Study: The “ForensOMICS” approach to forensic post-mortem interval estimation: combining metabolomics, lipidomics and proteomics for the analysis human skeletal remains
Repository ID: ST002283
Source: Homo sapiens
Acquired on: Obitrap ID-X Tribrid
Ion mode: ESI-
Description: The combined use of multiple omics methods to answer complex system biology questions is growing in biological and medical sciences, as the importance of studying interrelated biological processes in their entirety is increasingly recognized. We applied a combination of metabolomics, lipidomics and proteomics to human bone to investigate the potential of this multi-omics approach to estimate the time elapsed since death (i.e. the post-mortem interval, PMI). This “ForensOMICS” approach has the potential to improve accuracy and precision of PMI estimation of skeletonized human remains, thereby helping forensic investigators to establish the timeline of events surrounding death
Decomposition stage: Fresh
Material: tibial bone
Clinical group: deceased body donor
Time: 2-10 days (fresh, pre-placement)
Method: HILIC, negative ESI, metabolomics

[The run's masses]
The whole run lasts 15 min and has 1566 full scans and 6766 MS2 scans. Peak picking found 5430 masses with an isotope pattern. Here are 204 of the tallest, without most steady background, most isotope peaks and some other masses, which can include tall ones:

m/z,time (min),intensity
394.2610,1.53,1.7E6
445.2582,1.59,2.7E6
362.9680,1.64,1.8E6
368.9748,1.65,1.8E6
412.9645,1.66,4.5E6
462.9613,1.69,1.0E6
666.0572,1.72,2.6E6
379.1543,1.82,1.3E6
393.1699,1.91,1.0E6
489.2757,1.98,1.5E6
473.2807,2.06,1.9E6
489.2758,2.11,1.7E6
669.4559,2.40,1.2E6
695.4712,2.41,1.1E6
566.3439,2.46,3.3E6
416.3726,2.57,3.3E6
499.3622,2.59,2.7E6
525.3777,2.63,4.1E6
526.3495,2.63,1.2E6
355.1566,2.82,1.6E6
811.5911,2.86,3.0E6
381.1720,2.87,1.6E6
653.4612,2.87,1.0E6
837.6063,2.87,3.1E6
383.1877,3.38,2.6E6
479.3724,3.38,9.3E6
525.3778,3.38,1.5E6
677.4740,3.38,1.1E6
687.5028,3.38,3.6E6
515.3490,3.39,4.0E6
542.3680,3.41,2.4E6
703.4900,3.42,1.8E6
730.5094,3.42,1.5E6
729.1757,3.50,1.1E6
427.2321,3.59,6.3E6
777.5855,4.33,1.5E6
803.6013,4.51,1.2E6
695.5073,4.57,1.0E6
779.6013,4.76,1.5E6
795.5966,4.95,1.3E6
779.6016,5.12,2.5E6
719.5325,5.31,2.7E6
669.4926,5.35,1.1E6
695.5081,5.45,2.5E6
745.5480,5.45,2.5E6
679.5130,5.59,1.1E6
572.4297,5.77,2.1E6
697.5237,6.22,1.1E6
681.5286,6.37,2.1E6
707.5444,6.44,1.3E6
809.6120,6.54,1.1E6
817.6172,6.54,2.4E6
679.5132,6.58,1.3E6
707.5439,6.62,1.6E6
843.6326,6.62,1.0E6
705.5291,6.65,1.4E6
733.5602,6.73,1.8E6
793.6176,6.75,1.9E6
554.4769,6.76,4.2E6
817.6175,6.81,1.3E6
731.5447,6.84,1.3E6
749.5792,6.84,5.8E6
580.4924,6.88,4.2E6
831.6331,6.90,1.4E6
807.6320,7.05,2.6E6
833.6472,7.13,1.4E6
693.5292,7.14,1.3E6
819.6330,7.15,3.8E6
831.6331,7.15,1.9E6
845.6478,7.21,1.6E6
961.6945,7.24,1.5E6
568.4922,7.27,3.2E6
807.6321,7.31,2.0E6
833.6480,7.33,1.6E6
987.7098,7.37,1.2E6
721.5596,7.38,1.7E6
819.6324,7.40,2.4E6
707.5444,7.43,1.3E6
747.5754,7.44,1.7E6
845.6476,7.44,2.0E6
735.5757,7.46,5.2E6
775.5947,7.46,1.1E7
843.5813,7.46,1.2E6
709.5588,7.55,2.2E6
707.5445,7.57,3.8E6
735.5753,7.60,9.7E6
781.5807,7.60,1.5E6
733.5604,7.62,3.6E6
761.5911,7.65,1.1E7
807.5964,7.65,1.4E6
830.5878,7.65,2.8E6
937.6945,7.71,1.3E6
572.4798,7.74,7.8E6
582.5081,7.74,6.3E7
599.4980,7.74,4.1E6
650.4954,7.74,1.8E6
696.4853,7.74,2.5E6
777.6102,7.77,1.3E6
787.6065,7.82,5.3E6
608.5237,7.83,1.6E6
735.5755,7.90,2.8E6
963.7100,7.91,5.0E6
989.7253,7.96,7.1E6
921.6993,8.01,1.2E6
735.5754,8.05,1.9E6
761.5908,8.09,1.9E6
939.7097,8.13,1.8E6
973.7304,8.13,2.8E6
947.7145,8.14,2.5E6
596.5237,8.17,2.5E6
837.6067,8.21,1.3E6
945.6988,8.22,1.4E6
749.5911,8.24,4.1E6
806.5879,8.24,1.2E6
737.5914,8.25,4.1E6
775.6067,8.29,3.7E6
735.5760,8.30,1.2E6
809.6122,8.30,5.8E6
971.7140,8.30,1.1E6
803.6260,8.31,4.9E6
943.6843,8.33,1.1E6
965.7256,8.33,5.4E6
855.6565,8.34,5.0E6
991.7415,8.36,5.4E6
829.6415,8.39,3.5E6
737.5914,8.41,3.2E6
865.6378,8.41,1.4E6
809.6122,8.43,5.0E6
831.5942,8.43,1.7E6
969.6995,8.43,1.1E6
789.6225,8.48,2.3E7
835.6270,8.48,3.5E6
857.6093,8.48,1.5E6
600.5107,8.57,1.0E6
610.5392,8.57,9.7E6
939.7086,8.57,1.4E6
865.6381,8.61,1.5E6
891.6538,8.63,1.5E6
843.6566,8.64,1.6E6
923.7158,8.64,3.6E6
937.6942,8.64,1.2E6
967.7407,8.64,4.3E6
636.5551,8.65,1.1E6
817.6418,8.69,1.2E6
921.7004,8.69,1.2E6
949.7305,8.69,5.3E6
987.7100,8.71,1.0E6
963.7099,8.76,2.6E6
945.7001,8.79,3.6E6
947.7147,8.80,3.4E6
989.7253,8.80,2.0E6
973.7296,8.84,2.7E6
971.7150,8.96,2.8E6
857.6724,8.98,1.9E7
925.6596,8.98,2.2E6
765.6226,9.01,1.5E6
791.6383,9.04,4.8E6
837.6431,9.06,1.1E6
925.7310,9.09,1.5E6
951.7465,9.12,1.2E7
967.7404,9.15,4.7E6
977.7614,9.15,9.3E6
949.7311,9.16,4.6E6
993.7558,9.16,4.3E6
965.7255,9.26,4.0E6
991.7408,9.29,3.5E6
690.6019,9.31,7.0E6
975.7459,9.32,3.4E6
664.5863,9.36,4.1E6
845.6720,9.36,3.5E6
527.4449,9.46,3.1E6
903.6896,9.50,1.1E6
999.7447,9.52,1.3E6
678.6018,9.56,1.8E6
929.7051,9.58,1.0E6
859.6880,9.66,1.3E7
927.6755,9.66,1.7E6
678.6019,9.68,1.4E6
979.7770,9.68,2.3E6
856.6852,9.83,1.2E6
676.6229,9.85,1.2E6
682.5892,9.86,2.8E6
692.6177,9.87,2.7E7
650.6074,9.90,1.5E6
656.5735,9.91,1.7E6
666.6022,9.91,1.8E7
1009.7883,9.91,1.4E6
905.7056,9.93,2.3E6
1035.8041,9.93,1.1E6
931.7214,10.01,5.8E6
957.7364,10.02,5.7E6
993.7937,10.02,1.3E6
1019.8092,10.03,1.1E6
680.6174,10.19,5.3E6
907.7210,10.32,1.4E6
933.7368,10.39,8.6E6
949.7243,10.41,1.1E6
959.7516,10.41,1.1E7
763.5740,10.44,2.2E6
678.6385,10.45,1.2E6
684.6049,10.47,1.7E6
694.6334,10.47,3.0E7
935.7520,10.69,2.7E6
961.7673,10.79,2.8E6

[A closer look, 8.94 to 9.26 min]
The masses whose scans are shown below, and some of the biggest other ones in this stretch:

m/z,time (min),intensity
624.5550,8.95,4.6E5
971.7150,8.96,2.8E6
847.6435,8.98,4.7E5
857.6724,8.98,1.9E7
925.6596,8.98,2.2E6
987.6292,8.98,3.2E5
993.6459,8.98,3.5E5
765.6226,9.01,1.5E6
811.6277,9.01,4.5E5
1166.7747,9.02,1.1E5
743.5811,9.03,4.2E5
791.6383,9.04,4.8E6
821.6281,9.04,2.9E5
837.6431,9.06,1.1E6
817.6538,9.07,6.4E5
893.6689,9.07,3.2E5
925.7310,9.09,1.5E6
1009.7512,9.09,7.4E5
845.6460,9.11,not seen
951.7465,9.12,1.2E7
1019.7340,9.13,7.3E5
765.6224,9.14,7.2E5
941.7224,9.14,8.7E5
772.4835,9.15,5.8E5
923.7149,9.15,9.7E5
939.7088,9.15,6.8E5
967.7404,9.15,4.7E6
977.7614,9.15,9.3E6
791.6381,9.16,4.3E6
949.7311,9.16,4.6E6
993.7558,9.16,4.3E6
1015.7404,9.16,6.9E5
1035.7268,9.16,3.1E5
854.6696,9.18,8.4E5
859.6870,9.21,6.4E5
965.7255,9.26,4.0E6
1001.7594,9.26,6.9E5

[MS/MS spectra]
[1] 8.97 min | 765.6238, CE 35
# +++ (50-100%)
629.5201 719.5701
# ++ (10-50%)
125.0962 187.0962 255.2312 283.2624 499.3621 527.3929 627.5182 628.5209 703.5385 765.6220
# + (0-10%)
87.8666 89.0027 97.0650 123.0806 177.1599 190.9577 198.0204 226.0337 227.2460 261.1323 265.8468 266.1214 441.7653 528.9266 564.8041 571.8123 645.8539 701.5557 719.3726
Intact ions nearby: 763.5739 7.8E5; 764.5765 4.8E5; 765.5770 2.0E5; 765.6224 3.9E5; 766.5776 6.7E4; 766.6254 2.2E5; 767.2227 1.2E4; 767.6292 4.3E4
Ion formula probably C46H85O8-.

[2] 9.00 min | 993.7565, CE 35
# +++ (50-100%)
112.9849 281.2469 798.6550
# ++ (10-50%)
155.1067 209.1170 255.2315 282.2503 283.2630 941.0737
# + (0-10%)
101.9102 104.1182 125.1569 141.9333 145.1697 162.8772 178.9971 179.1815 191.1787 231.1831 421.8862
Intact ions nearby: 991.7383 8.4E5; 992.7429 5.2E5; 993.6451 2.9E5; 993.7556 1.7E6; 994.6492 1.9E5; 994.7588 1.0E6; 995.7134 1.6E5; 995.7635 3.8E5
Unassigned.

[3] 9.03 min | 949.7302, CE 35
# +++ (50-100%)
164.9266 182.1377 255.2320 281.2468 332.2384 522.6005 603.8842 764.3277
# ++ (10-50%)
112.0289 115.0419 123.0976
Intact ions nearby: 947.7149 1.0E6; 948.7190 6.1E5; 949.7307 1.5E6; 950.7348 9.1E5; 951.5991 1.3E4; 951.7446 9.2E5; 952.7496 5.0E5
Ion formula probably C56H101O11-. This scan alone may not settle the call. Some main peaks are unassigned, so the spectrum may be mixed.

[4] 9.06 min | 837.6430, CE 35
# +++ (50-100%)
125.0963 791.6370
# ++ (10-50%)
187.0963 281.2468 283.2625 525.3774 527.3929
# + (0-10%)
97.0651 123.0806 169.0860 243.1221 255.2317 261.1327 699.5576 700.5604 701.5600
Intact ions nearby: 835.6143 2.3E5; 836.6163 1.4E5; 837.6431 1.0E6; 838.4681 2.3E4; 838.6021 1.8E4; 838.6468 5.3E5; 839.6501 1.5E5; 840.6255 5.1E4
Ion formula C49H89O10-; adduct and structure open. Estimated probability 0.97. Class: Glycerolipids.

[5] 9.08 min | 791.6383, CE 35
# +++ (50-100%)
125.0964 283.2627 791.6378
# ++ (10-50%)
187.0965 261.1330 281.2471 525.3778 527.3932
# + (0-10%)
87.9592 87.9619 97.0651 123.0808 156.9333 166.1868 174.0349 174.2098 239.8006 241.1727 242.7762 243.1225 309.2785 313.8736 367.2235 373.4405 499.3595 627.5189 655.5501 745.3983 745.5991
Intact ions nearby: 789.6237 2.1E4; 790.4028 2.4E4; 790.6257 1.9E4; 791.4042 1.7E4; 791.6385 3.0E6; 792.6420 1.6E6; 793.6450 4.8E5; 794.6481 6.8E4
Likely formula C48H88O8 ([M-H]-, ion C48H87O8-). Estimated probability 0.98. Class: Glycerolipids.

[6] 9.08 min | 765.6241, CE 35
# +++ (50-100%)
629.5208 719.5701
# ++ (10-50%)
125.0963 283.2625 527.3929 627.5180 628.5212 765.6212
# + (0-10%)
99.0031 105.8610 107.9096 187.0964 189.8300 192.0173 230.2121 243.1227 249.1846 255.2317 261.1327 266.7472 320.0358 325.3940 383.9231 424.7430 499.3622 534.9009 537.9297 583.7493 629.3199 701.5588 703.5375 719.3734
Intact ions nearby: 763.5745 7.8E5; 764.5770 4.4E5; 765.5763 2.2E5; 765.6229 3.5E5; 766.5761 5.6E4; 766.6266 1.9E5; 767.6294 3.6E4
Assigned ions: 627.5180 C37H71O7-, 527.3929 C30H55O7-, 499.3622 C28H51O7-, 283.2625 C18H35O2-, 255.2317 C16H31O2-, 125.0963 C8H13O-. Ion formula probably C46H85O8-. Some main peaks are unassigned, so the spectrum may be mixed.

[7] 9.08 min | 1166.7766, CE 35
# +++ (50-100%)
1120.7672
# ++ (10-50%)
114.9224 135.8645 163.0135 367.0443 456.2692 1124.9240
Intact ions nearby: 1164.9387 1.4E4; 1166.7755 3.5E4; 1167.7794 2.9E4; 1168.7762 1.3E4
Ion formula probably C60H112NO20-. Estimated probability 0.69.
Structure candidates, most likely first: CCCCCCCCCCCCCC=CC(O)C(COC1OC(CO)C(OC2OC(CO)C(OC3OC(CO)C(O)C(O)C3O)C(O)C2O)C(O)C1O)NC(=O)CCCCCCCCCCCCCCCCCCCCCC as [M+HCOO]- (0.11); CCCCCCCCCCCCCCC=CC(O)C(COC1OC(COC2OC(CO)C(OC3OC(CO)C(O)C(O)C3O)C(O)C2O)C(O)C(O)C1O)NC(=O)CCCCCCCCCCCCCCCCCCCCC as [M+HCOO]- (0.06); CCCCCCCCCCCCCC=CC(O)C(COC1OC(COC2OC(CO)C(OC3OC(CO)C(O)C(O)C3O)C(O)C2O)C(O)C(O)C1O)NC(=O)CCCCCCCCCCCCCCCCCCCCC as [M+CH3COO]- (0.05); iGb3Cer d18:1/22:0, CCCCCCCCCCCCCC=CC(O)C(COC1OC(CO)C(OC2OC(CO)C(O)C(OC3OC(CO)C(O)C(O)C3O)C2O)C(O)C1O)NC(=O)CCCCCCCCCCCCCCCCCCCCC as [M+CH3COO]- (0.04); iGb3Cer d18:1/23:0, CCCCCCCCCCCCCC=CC(O)C(COC1OC(CO)C(OC2OC(CO)C(O)C(OC3OC(CO)C(O)C(O)C3O)C2O)C(O)C1O)NC(=O)CCCCCCCCCCCCCCCCCCCCCC as [M+HCOO]- (0.04); something else (0.70)

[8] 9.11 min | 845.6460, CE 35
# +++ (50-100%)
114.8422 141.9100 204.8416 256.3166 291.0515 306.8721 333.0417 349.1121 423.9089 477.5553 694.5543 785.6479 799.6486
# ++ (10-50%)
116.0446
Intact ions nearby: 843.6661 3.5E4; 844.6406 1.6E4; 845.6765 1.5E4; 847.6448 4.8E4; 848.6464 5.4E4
Ion formula probably C51H89O9-. This ion alone may not settle the call. Some main peaks are unassigned, so the spectrum may be mixed.

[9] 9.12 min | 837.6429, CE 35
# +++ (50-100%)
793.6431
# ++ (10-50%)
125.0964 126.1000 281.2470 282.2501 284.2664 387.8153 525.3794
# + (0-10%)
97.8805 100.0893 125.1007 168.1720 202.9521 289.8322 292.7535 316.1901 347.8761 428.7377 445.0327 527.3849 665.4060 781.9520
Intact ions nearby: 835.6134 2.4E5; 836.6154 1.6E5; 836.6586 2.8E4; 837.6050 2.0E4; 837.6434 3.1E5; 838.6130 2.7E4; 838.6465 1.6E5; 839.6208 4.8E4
Elutes with scan 5, and together they fit one molecule, C48H88O8, as [M-H]- there and [M+HCOO]- here. That would make the ion C49H89O10-.

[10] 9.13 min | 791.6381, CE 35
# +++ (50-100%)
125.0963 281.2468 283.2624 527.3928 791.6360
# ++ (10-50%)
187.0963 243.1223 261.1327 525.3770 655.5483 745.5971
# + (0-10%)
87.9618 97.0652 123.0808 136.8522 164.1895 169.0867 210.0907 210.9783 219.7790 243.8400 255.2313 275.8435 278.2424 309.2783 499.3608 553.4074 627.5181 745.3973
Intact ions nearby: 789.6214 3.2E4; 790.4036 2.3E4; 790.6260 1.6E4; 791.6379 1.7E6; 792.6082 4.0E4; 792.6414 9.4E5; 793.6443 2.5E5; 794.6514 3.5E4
Fragments: 527.3928 C30H55O7-, 283.2624 C18H35O2-, 125.0963 C8H13O-. Likely formula C48H88O8 ([M-H]-, ion C48H87O8-). Estimated probability 0.98.

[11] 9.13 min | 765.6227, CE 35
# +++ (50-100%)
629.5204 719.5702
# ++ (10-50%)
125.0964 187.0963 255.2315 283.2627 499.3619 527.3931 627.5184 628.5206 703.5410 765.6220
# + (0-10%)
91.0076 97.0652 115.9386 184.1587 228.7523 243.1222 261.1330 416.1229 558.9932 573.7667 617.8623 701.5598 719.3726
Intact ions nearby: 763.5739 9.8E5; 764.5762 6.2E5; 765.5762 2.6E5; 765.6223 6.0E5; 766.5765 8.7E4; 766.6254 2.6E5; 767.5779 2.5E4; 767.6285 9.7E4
Ion formula probably C46H85O8-. Estimated probability 0.58.

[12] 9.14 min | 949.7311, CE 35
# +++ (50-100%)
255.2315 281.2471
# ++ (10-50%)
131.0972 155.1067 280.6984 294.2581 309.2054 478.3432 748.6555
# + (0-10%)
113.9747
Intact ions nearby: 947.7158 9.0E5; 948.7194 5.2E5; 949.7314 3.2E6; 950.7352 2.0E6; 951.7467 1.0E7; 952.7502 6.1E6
Ion formula probably C56H101O11-.

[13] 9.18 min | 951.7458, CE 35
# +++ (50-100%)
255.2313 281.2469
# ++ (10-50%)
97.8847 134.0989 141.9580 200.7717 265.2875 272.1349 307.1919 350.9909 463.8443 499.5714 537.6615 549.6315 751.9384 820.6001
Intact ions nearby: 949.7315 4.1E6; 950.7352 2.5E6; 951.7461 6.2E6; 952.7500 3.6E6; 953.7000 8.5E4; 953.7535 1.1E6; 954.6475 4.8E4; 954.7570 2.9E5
Ion formula probably C56H101O11-.

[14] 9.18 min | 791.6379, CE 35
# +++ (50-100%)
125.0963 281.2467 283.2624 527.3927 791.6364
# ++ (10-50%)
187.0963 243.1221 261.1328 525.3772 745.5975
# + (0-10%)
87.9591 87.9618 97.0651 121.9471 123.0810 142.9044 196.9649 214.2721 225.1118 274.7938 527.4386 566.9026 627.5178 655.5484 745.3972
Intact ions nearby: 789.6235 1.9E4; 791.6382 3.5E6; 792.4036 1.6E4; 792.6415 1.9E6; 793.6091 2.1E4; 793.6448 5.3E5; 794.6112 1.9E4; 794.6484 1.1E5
Fragments: 527.3927 C30H55O7-, 283.2624 C18H35O2-, 281.2467 C18H33O2-, 125.0963 C8H13O-. Likely formula C48H88O8 ([M-H]-, ion C48H87O8-). Estimated probability 0.98.

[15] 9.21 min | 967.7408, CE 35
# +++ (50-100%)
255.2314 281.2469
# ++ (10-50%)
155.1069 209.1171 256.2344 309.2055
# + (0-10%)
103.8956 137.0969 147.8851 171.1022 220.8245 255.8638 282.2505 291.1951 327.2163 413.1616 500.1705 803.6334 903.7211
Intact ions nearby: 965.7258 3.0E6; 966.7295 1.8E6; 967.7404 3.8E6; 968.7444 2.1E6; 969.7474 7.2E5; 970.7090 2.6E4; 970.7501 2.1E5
Ion formula probably C56H103O12-. This ion alone may not settle the call. Estimated probability 0.60.

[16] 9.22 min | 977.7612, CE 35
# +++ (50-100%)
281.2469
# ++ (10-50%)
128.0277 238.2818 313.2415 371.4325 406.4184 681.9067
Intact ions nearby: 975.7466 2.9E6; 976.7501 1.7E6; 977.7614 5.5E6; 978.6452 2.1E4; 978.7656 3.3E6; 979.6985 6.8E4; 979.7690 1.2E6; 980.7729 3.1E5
Ion formula probably C65H101O6-.

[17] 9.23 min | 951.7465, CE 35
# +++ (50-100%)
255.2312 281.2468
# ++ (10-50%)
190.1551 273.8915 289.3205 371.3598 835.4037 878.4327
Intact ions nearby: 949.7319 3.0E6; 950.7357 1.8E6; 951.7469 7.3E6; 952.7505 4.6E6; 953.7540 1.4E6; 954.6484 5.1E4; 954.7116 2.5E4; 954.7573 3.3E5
Ion formula probably C56H101O11-.

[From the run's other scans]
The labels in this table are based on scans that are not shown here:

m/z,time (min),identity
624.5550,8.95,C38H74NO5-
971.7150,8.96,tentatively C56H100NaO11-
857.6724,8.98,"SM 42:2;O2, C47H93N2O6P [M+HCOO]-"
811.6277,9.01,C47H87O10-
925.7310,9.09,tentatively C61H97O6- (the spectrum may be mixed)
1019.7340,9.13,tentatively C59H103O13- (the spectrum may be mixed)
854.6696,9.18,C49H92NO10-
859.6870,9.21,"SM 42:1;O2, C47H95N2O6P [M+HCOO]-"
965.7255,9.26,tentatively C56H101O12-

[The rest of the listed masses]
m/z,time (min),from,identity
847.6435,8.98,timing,probably [M+Cl]- of the molecule that gives 857.6724 (SM 42:2;O2)
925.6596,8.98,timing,probably [M+HCOO+HCOONa]- of the molecule that gives 857.6724 (SM 42:2;O2)
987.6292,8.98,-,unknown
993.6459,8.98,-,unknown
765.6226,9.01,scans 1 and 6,tentatively C46H85O8-
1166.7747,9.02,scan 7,tentatively C60H112NO20-
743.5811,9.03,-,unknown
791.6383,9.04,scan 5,probably C48H88O8 [M-H]-
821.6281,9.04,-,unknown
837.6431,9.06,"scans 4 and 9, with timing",probably [M+HCOO]- of the molecule that gives 791.6383 (C48H88O8)
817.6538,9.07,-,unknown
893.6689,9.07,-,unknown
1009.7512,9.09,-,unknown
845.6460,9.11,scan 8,"tentatively C51H89O9- (the spectrum may be mixed) (not in the survey scan, so doubtful)"
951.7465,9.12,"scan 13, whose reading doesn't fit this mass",unknown
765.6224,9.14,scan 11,tentatively C46H85O8-
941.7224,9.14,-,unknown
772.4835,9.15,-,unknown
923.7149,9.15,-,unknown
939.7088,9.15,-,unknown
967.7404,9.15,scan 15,"tentatively C56H103O12-, which with 1035.7268 and 949.7311 fits [M-H]- of C56H104O12"
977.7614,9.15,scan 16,tentatively C65H101O6-
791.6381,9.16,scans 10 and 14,probably C48H88O8 [M-H]-
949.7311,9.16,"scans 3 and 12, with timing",probably [M-H-H2O]- of the molecule that gives 967.7404 (tentatively C56H104O12)
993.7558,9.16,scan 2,unknown
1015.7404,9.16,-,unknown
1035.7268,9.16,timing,probably [M-H+HCOONa]- of the molecule that gives 967.7404 (tentatively C56H104O12)
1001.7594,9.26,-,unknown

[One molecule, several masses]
- At 8.98 min, 3 masses probably come from one molecule, SM 42:2;O2 (C47H93N2O6P): 857.6724 [M+HCOO]-, 847.6435 [M+Cl]- and 925.6596 [M+HCOO+HCOONa]-.
- At 9.04 min, 2 masses probably come from one molecule, C48H88O8: 791.6383 [M-H]- and 837.6431 [M+HCOO]-.
- At 9.15 min, 3 masses probably come from one molecule, C56H104O12: 967.7404 [M-H]-, 1035.7268 [M-H+HCOONa]- and 949.7311 [M-H-H2O]-.